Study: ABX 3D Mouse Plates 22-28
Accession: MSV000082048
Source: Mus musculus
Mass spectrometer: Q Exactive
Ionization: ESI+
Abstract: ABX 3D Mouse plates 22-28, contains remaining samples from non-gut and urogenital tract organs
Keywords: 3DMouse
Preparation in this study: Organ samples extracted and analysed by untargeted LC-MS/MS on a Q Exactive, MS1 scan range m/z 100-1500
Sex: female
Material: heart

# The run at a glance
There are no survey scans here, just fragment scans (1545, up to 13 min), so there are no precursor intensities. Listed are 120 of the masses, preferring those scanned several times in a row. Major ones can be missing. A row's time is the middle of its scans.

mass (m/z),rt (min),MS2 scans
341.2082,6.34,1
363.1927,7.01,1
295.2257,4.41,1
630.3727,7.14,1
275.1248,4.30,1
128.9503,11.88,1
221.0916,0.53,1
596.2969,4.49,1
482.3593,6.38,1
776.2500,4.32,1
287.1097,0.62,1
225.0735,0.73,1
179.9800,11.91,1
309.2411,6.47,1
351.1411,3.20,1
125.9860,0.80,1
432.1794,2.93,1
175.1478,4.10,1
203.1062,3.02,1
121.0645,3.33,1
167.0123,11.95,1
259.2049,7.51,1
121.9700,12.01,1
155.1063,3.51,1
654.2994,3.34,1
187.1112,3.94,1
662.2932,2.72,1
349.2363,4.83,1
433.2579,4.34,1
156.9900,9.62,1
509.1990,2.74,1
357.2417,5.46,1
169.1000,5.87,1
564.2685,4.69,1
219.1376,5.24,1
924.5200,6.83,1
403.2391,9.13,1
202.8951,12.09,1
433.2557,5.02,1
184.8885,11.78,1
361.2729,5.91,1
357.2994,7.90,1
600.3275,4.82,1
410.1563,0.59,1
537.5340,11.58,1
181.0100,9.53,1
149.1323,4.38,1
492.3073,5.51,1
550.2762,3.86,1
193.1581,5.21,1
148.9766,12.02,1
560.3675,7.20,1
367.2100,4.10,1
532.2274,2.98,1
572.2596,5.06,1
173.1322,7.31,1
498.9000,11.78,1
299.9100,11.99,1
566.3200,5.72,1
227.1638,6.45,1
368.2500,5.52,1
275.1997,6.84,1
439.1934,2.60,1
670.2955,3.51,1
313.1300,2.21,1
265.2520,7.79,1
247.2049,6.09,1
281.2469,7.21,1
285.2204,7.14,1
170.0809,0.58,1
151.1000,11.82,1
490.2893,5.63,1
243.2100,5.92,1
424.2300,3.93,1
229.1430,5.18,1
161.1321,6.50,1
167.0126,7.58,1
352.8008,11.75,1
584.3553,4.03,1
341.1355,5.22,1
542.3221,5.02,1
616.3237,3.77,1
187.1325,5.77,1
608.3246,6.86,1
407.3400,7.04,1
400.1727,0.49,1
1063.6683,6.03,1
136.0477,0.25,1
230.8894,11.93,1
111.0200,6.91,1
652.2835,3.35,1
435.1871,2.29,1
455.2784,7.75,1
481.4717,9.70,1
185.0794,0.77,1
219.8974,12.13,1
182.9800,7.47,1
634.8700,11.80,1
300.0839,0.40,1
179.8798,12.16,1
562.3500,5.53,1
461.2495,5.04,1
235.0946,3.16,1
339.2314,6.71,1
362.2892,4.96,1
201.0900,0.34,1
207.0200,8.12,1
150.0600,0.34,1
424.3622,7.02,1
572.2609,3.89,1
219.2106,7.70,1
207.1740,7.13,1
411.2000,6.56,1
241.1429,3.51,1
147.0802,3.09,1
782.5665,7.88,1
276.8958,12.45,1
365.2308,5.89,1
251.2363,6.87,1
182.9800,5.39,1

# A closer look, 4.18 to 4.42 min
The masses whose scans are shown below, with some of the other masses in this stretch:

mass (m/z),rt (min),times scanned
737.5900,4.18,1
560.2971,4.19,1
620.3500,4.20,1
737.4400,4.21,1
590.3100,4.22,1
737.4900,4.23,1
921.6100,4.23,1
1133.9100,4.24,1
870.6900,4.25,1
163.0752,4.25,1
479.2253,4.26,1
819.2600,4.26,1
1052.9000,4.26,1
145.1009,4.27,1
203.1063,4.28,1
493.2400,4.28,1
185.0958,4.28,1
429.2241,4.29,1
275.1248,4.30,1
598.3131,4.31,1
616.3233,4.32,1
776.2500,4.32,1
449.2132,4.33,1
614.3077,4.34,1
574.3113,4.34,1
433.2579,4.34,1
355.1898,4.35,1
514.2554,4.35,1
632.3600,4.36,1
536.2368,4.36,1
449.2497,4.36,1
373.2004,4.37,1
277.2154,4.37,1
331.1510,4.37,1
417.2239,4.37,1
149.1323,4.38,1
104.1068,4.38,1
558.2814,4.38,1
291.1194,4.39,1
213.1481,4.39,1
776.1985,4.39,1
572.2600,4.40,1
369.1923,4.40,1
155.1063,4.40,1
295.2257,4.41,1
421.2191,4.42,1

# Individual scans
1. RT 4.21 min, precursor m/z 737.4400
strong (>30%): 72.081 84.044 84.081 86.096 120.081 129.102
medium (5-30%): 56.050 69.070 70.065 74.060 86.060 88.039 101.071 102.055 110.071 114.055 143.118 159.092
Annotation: By mass alone: 159.092 C10H11N2+, 143.118 C7H15N2O+, 129.102 C6H13N2O+, 120.081 C8H10N+, 114.055 C5H8NO2+, 110.071 C5H8N3+, 102.055 C4H8NO2+, 101.071 C4H9N2O+, 88.039 C3H6NO2+, 86.096 C5H12N+, 86.060 C4H8NO+, 84.081 C5H10N+, 84.044 C4H6NO+, 74.060 C3H8NO+, 72.081 C4H10N+, 70.065 C4H8N+, 69.070 C5H9+, 56.050 C3H6N+. Commonly read as 120.081 (phenylalanine immonium), 110.071 (histidine immonium), 84.081 (lysine or pipecolate immonium), though other structures fit.

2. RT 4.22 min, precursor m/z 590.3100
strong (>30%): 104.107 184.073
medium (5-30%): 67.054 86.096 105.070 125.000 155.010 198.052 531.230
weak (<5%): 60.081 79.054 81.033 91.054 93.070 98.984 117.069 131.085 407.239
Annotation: Tentative composition C28H49NO10P+. This scan alone may not settle the call.
Annotated peaks: 67.054 C5H7+ | 79.054 C6H7+ | 86.096 C5H12N+ | 104.107 C5H14NO+ | 105.070 C8H9+ | 125.000 C2H6O4P+ | 155.010 C3H8O5P+ | 184.073 C5H15NO4P+ | 198.052 C5H13NO5P+
Structure candidates for C28H50NO11P [M+H-H2O]+, most likely first: 0.22 2-(prostaglandin G2)-glycero-3-phosphocholine, CCCCCC(C=CC1C2CC(OO2)C1CC=CCCCC(=O)OC(CO)COP(=O)([O-])OCC[N+](C)(C)C)OO | 0.78 none of these

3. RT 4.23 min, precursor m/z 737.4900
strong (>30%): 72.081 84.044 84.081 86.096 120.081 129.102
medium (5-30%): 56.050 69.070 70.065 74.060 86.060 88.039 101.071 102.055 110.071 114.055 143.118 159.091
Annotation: By mass alone: 159.091 C10H11N2+, 143.118 C7H15N2O+, 129.102 C6H13N2O+, 120.081 C8H10N+, 114.055 C5H8NO2+, 110.071 C5H8N3+, 102.055 C4H8NO2+, 101.071 C4H9N2O+, 88.039 C3H6NO2+, 86.096 C5H12N+, 86.060 C4H8NO+, 84.081 C5H10N+, 84.044 C4H6NO+, 74.060 C3H8NO+, 72.081 C4H10N+, 70.065 C4H8N+, 69.070 C5H9+, 56.050 C3H6N+. Commonly read as 120.081 (phenylalanine immonium), 110.071 (histidine immonium), 84.081 (lysine or pipecolate immonium), though other structures fit.

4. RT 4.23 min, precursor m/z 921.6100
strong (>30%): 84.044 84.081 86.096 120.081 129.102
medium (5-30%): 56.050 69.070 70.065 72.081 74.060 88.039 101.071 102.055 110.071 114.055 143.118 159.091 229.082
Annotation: By mass alone: 159.091 C10H11N2+, 143.118 C7H15N2O+, 129.102 C6H13N2O+, 120.081 C8H10N+, 114.055 C5H8NO2+, 110.071 C5H8N3+, 102.055 C4H8NO2+, 101.071 C4H9N2O+, 88.039 C3H6NO2+, 86.096 C5H12N+, 84.081 C5H10N+, 84.044 C4H6NO+, 74.060 C3H8NO+, 72.081 C4H10N+, 70.065 C4H8N+, 69.070 C5H9+, 56.050 C3H6N+. Commonly read as 120.081 (phenylalanine immonium), 110.071 (histidine immonium), 86.096 (leucine or isoleucine immonium), though other structures fit.

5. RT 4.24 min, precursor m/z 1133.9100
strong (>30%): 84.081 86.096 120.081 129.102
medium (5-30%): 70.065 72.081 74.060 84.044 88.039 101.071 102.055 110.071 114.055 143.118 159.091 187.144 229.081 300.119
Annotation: By mass alone: 159.091 C10H11N2+, 143.118 C7H15N2O+, 129.102 C6H13N2O+, 120.081 C8H10N+, 114.055 C5H8NO2+, 110.071 C5H8N3+, 102.055 C4H8NO2+, 101.071 C4H9N2O+, 88.039 C3H6NO2+, 86.096 C5H12N+, 84.081 C5H10N+, 84.044 C4H6NO+, 74.060 C3H8NO+, 72.081 C4H10N+, 70.065 C4H8N+. Commonly read as 159.091 (tryptophan immonium), 120.081 (phenylalanine immonium), 110.071 (histidine immonium), though other structures fit.

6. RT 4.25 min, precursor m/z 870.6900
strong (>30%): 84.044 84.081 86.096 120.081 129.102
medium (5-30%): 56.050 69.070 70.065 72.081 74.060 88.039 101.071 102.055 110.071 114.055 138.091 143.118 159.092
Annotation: By mass alone: 159.092 C10H11N2+, 143.118 C7H15N2O+, 138.091 C8H12NO+, 129.102 C6H13N2O+, 120.081 C8H10N+, 114.055 C5H8NO2+, 110.071 C5H8N3+, 102.055 C4H8NO2+, 101.071 C4H9N2O+, 88.039 C3H6NO2+, 86.096 C5H12N+, 84.081 C5H10N+, 84.044 C4H6NO+, 74.060 C3H8NO+, 72.081 C4H10N+, 70.065 C4H8N+, 69.070 C5H9+, 56.050 C3H6N+. Commonly read as 120.081 (phenylalanine immonium), 110.071 (histidine immonium), 86.096 (leucine or isoleucine immonium), though other structures fit.

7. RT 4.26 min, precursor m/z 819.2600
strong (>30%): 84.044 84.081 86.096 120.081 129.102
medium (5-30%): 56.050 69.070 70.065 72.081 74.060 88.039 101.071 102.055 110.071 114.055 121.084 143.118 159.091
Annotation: By mass alone: 159.091 C10H11N2+, 143.118 C7H15N2O+, 129.102 C6H13N2O+, 120.081 C8H10N+, 114.055 C5H8NO2+, 110.071 C5H8N3+, 102.055 C4H8NO2+, 101.071 C4H9N2O+, 88.039 C3H6NO2+, 86.096 C5H12N+, 84.081 C5H10N+, 84.044 C4H6NO+, 74.060 C3H8NO+, 72.081 C4H10N+, 70.065 C4H8N+, 69.070 C5H9+, 56.050 C3H6N+. Commonly read as 120.081 (phenylalanine immonium), 110.071 (histidine immonium), 86.096 (leucine or isoleucine immonium), though other structures fit.

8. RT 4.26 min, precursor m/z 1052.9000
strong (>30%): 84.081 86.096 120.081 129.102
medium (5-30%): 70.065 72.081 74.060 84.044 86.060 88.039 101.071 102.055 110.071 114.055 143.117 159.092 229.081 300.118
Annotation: By mass alone: 159.092 C10H11N2+, 143.117 C7H15N2O+, 129.102 C6H13N2O+, 120.081 C8H10N+, 114.055 C5H8NO2+, 110.071 C5H8N3+, 102.055 C4H8NO2+, 101.071 C4H9N2O+, 88.039 C3H6NO2+, 86.096 C5H12N+, 86.060 C4H8NO+, 84.081 C5H10N+, 84.044 C4H6NO+, 74.060 C3H8NO+, 72.081 C4H10N+, 70.065 C4H8N+. Commonly read as 120.081 (phenylalanine immonium), 110.071 (histidine immonium), 86.096 (leucine or isoleucine immonium), though other structures fit.

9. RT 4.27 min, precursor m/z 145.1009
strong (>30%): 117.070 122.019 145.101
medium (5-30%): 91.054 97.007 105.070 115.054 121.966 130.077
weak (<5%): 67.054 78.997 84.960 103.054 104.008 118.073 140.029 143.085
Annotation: Ion formula C11H13+; adduct and structure open.

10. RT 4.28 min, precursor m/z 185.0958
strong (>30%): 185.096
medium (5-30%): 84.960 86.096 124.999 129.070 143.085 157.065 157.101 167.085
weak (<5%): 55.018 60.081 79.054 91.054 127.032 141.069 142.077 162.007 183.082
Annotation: Losses from the precursor: H2O to 167.085, CO to 157.101, C2H4 to 157.065, C2H2O to 143.085. By mass alone: 157.101 C12H13+, 143.085 C11H11+, 141.069 C11H9+, 129.070 C10H9+, 91.054 C7H7+, 79.054 C6H7+, 60.081 C3H10N+, 55.018 C3H3O+.

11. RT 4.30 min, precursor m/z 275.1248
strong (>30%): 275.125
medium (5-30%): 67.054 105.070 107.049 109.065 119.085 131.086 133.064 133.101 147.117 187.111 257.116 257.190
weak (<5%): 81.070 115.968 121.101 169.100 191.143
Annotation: Tentative composition C14H20NaO4+. This scan alone may not settle the call.
Annotated peaks: 67.054 C5H7+ | 81.070 C6H9+ | 105.070 C8H9+ | 107.049 C7H7O+ | 109.065 C7H9O+ | 119.085 C9H11+ | 121.101 C9H13+ | 131.086 C10H11+ | 133.064 C9H9O+ | 133.101 C10H13+ | 147.117 C11H15+ | 169.100 C13H13+ | 187.111 C13H15O+ | 191.143 C13H19O+ (loss of CHNaO3) | 275.125 precursor

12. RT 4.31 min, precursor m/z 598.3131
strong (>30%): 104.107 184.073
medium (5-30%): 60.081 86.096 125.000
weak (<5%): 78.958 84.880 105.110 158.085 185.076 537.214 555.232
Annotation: Tentative composition C30H49NO9P+. Another ion of the same compound would help confirm this.
Annotated peaks: 60.081 C3H10N+ | 86.096 C5H12N+ | 104.107 C5H14NO+ | 125.000 C2H6O4P+ | 184.073 C5H15NO4P+

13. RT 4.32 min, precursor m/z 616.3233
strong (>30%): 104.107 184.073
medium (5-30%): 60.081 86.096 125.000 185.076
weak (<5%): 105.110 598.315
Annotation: A weak lead: LPC 22:6;O3, C30H50NO10P, [M+H]+.
Annotated peaks: 60.081 C3H10N+ | 86.096 C5H12N+ | 104.107 C5H14NO+ | 125.000 C2H6O4P+ | 184.073 C5H15NO4P+

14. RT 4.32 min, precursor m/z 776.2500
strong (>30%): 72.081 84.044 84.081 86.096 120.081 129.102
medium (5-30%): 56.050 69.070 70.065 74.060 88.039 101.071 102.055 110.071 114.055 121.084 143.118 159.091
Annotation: By mass alone: 159.091 C10H11N2+, 143.118 C7H15N2O+, 129.102 C6H13N2O+, 120.081 C8H10N+, 114.055 C5H8NO2+, 110.071 C5H8N3+, 102.055 C4H8NO2+, 101.071 C4H9N2O+, 88.039 C3H6NO2+, 86.096 C5H12N+, 84.081 C5H10N+, 84.044 C4H6NO+, 74.060 C3H8NO+, 72.081 C4H10N+, 70.065 C4H8N+, 69.070 C5H9+, 56.050 C3H6N+. Commonly read as 120.081 (phenylalanine immonium), 110.071 (histidine immonium), 86.096 (leucine or isoleucine immonium), though other structures fit.

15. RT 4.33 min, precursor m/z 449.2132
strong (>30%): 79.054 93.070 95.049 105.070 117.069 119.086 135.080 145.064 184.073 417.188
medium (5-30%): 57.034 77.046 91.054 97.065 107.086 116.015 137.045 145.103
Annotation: Tentative formulas, best first: C20H29N6O6+, score 0.20. Losses from the precursor: CH4O to 417.188. By mass alone: 137.045 C5H5N4O+, 135.080 C9H11O+, 119.086 C9H11+, 117.069 C9H9+, 107.086 C8H11+, 105.070 C8H9+, 97.065 C6H9O+, 95.049 C6H7O+, 93.070 C7H9+, 91.054 C7H7+, 79.054 C6H7+, 57.034 C3H5O+. Commonly read as 91.054 (benzyl or tropylium), though other structures fit.

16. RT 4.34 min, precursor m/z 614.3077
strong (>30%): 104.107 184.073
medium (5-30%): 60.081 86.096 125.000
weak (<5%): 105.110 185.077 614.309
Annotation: Tentative composition C30H49NO10P+.
Annotated peaks: 60.081 C3H10N+ | 86.096 C5H12N+ | 104.107 C5H14NO+ | 125.000 C2H6O4P+ | 184.073 C5H15NO4P+ | 614.309 precursor

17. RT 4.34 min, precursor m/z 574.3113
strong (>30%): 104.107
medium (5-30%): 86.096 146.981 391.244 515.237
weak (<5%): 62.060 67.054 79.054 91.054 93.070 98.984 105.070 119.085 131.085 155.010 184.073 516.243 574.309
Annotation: A weak lead: LPC 18:2;O2, C26H50NO9P, [M+Na]+.
Annotated peaks: 62.060 C2H8NO+ | 79.054 C6H7+ | 86.096 C5H12N+ | 104.107 C5H14NO+ | 146.981 C2H5NaO4P+ | 391.244 C21H36NaO5+ | 515.237 C23H41NaO9P+ (loss of C3H9N) | 574.309 precursor

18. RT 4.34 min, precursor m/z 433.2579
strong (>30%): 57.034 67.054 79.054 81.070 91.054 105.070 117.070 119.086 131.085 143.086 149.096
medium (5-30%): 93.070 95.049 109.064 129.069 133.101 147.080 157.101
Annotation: By mass alone: 157.101 C12H13+, 149.096 C10H13O+, 143.086 C11H11+, 133.101 C10H13+, 131.085 C10H11+, 129.069 C10H9+, 119.086 C9H11+, 117.070 C9H9+, 109.064 C7H9O+, 105.070 C8H9+, 95.049 C6H7O+, 93.070 C7H9+, 91.054 C7H7+, 81.070 C6H9+, 79.054 C6H7+, 67.054 C5H7+, 57.034 C3H5O+. Commonly read as 91.054 (benzyl or tropylium), though other structures fit.

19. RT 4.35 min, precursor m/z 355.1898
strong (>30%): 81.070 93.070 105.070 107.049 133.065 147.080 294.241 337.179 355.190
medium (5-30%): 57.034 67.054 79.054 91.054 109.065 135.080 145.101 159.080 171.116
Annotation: Ion formula C22H27O4+; adduct and structure open.
Annotated peaks: 57.034 C3H5O+ | 67.054 C5H7+ | 79.054 C6H7+ | 81.070 C6H9+ | 91.054 C7H7+ | 93.070 C7H9+ | 105.070 C8H9+ | 107.049 C7H7O+ | 109.065 C7H9O+ | 133.065 C9H9O+ | 135.080 C9H11O+ | 145.101 C11H13+ | 147.080 C10H11O+ | 159.080 C11H11O+ | 171.116 C13H15+ | 337.179 C22H25O3+ (loss of H2O) | 355.190 precursor

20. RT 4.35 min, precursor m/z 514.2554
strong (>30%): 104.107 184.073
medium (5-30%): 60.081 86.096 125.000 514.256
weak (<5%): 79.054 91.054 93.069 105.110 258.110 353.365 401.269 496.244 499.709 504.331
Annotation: Tentative formulas, best first: C25H41NO8P+, score 0.87; C30H37NNaO5+, score 0.08. If right, neutral C25H40NO8P, [M+H]+. Under C25H41NO8P+: fragment formulas: 496.244 C25H39NO7P+, 184.073 C5H15NO4P+, 125.000 C2H6O4P+, 104.107 C5H14NO+, 86.096 C5H12N+, 60.081 C3H10N+.

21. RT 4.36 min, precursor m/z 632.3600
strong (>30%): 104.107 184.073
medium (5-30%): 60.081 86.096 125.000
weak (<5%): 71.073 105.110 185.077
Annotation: Tentative formulas, best first: C29H55NNaO12+, score 0.22. By mass alone: 104.107 C5H14NO+, 86.096 C5H12N+, 60.081 C3H10N+. Commonly read as 104.107 (choline), though other structures fit.

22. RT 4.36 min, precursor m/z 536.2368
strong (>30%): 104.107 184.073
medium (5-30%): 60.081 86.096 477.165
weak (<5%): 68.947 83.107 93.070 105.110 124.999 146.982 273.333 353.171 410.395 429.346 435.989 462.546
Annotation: Tentative formulas, best first: C25H40NNaO8P+, score 0.79. If right, neutral C25H40NO8P, [M+Na]+. Under C25H40NNaO8P+: assigned ions: 477.165 C22H31NaO8P+, 104.107 C5H14NO+, 86.096 C5H12N+, 60.081 C3H10N+.

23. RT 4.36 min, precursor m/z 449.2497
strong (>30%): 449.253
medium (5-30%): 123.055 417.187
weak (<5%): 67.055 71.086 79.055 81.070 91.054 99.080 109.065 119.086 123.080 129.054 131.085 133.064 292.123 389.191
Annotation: By mass alone: 131.085 C10H11+, 123.055 C6H7N2O+, 91.054 C7H7+, 81.070 C6H9+, 79.055 C6H7+, 71.086 C5H11+, 67.055 C5H7+.

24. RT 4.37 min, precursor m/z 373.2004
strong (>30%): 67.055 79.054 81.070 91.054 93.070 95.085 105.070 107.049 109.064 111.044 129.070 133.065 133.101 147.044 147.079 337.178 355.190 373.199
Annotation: Ion formula C22H29O5+; adduct and structure open.
Annotated peaks: 67.055 C5H7+ | 79.054 C6H7+ | 81.070 C6H9+ | 91.054 C7H7+ | 93.070 C7H9+ | 95.085 C7H11+ | 105.070 C8H9+ | 107.049 C7H7O+ | 109.064 C7H9O+ | 111.044 C6H7O2+ | 129.070 C10H9+ | 133.065 C9H9O+ | 133.101 C10H13+ | 147.044 C9H7O2+ | 147.079 C10H11O+ | 337.178 C22H25O3+ (loss of 2 H2O) | 355.190 C22H27O4+ (loss of H2O) | 373.199 precursor

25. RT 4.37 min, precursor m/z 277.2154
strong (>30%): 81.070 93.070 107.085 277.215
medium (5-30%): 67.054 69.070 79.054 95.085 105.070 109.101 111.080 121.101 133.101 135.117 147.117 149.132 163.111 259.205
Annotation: Ion formula C18H29O2+; adduct and structure open.
Annotated peaks: 67.054 C5H7+ | 69.070 C5H9+ | 79.054 C6H7+ | 81.070 C6H9+ | 93.070 C7H9+ | 95.085 C7H11+ | 105.070 C8H9+ | 107.085 C8H11+ | 109.101 C8H13+ | 111.080 C7H11O+ | 121.101 C9H13+ | 133.101 C10H13+ | 135.117 C10H15+ | 147.117 C11H15+ | 149.132 C11H17+ | 163.111 C11H15O+ | 259.205 C18H27O+ (loss of H2O) | 277.215 precursor

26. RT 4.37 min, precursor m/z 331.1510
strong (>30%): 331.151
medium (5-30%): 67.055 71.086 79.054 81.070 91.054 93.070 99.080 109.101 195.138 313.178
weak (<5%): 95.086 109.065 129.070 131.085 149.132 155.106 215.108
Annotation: Tentative composition C17H24NaO5+.
Annotated peaks: 67.055 C5H7+ | 71.086 C5H11+ | 79.054 C6H7+ | 81.070 C6H9+ | 91.054 C7H7+ | 93.070 C7H9+ | 95.086 C7H11+ | 99.080 C6H11O+ | 109.065 C7H9O+ | 109.101 C8H13+ | 129.070 C10H9+ | 131.085 C10H11+ | 149.132 C11H17+ | 155.106 C9H15O2+ | 195.138 C12H19O2+ | 331.151 precursor
Structure candidates for C17H24O5 [M+Na]+, most likely first: 0.11 Cinnamodial, CC(=O)OC1C=C(C=O)C(O)(C=O)C2(C)CCCC(C)(C)C12 | 0.89 none of these

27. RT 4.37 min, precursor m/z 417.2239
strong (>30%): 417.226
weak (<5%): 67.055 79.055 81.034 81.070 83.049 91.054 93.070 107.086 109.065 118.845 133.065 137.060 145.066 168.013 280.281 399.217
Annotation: Tentative composition C22H34NaO6+.
Annotated peaks: 67.055 C5H7+ | 79.055 C6H7+ | 81.034 C5H5O+ | 81.070 C6H9+ | 83.049 C5H7O+ | 91.054 C7H7+ | 93.070 C7H9+ | 107.086 C8H11+ | 109.065 C7H9O+ | 133.065 C9H9O+ | 137.060 C8H9O2+ | 417.226 precursor

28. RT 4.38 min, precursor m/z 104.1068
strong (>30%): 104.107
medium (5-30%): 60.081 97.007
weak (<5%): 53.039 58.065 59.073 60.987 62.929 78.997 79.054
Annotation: Tentatively Choline, C[N+](C)(C)CCO (C5H14NO, [M]+). Likely class: Organonitrogen compounds.
Annotated peaks: 58.065 C3H8N+ (loss of C2H6O) | 60.081 C3H10N+ (loss of C2H4O) | 104.107 precursor
Structure candidates for C5H14NO [M]+, most likely first: 0.58 Choline, C[N+](C)(C)CCO | 0.42 none of these

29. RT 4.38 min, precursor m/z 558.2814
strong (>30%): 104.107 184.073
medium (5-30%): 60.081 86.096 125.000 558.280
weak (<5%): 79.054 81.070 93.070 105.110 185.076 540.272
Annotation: Tentative formulas, best first: C27H45NO9P+, score 0.82; C32H41NNaO6+, score 0.11. If right, neutral C27H44NO9P, [M+H]+. Under C27H45NO9P+: peaks explained: 184.073 C5H15NO4P+, 125.000 C2H6O4P+, 104.107 C5H14NO+, 86.096 C5H12N+, 60.081 C3H10N+.

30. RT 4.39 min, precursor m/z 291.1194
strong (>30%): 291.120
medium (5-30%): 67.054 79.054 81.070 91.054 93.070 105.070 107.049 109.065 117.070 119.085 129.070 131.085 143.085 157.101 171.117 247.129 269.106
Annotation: Likely formula C14H20O5 ([M+Na]+, ion C14H20NaO5+).
Annotated peaks: 67.054 C5H7+ | 79.054 C6H7+ | 81.070 C6H9+ | 91.054 C7H7+ | 93.070 C7H9+ | 105.070 C8H9+ | 107.049 C7H7O+ | 109.065 C7H9O+ | 117.070 C9H9+ | 119.085 C9H11+ | 129.070 C10H9+ | 131.085 C10H11+ | 143.085 C11H11+ | 157.101 C12H13+ | 171.117 C13H15+ | 247.129 C13H20NaO3+ (loss of CO2) | 291.120 precursor

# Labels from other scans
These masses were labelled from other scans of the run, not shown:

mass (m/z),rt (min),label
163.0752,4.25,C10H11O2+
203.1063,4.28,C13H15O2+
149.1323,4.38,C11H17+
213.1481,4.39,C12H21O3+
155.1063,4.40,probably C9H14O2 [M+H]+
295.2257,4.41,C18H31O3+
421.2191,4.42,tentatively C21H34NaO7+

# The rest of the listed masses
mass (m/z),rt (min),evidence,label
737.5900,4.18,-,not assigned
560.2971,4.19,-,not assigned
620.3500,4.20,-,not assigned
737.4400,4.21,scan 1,not assigned
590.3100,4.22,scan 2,tentatively C28H49NO10P+
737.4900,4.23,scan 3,not assigned
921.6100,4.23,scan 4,not assigned
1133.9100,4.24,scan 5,not assigned
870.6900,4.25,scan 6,not assigned
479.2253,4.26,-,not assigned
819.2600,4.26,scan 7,not assigned
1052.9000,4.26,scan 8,not assigned
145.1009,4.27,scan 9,probably C11H13+
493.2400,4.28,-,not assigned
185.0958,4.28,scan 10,not assigned
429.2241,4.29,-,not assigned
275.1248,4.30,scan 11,tentatively C14H20NaO4+
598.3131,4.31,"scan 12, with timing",probably [M+H-H2O]+ of the molecule that gives 616.3233 (tentatively LPC 22:6;O3)
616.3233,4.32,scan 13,"tentatively LPC 22:6;O3, C30H50NO10P [M+H]+"
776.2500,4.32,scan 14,not assigned
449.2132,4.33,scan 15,not assigned
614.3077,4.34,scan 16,tentatively C30H49NO10P+
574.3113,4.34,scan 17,"tentatively LPC 18:2;O2, C26H50NO9P [M+Na]+"
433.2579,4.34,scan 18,not assigned
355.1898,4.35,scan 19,C22H27O4+
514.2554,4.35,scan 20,not assigned
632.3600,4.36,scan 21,not assigned
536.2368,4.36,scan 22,not assigned
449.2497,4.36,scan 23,not assigned
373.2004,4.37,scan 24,C22H29O5+
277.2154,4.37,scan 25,C18H29O2+
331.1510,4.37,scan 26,tentatively C17H24NaO5+
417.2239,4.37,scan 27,tentatively C22H34NaO6+
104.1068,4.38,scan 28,"tentatively Choline, C5H14NO [M]+"
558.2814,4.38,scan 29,not assigned
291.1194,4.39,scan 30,probably C14H20O5 [M+Na]+
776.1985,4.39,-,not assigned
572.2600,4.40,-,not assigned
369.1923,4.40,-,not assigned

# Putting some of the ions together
- At 4.32 min, 2 masses probably come from one molecule, tentatively LPC 22:6;O3 (C30H50NO10P): 616.3233 [M+H]+ and 598.3131 [M+H-H2O]+.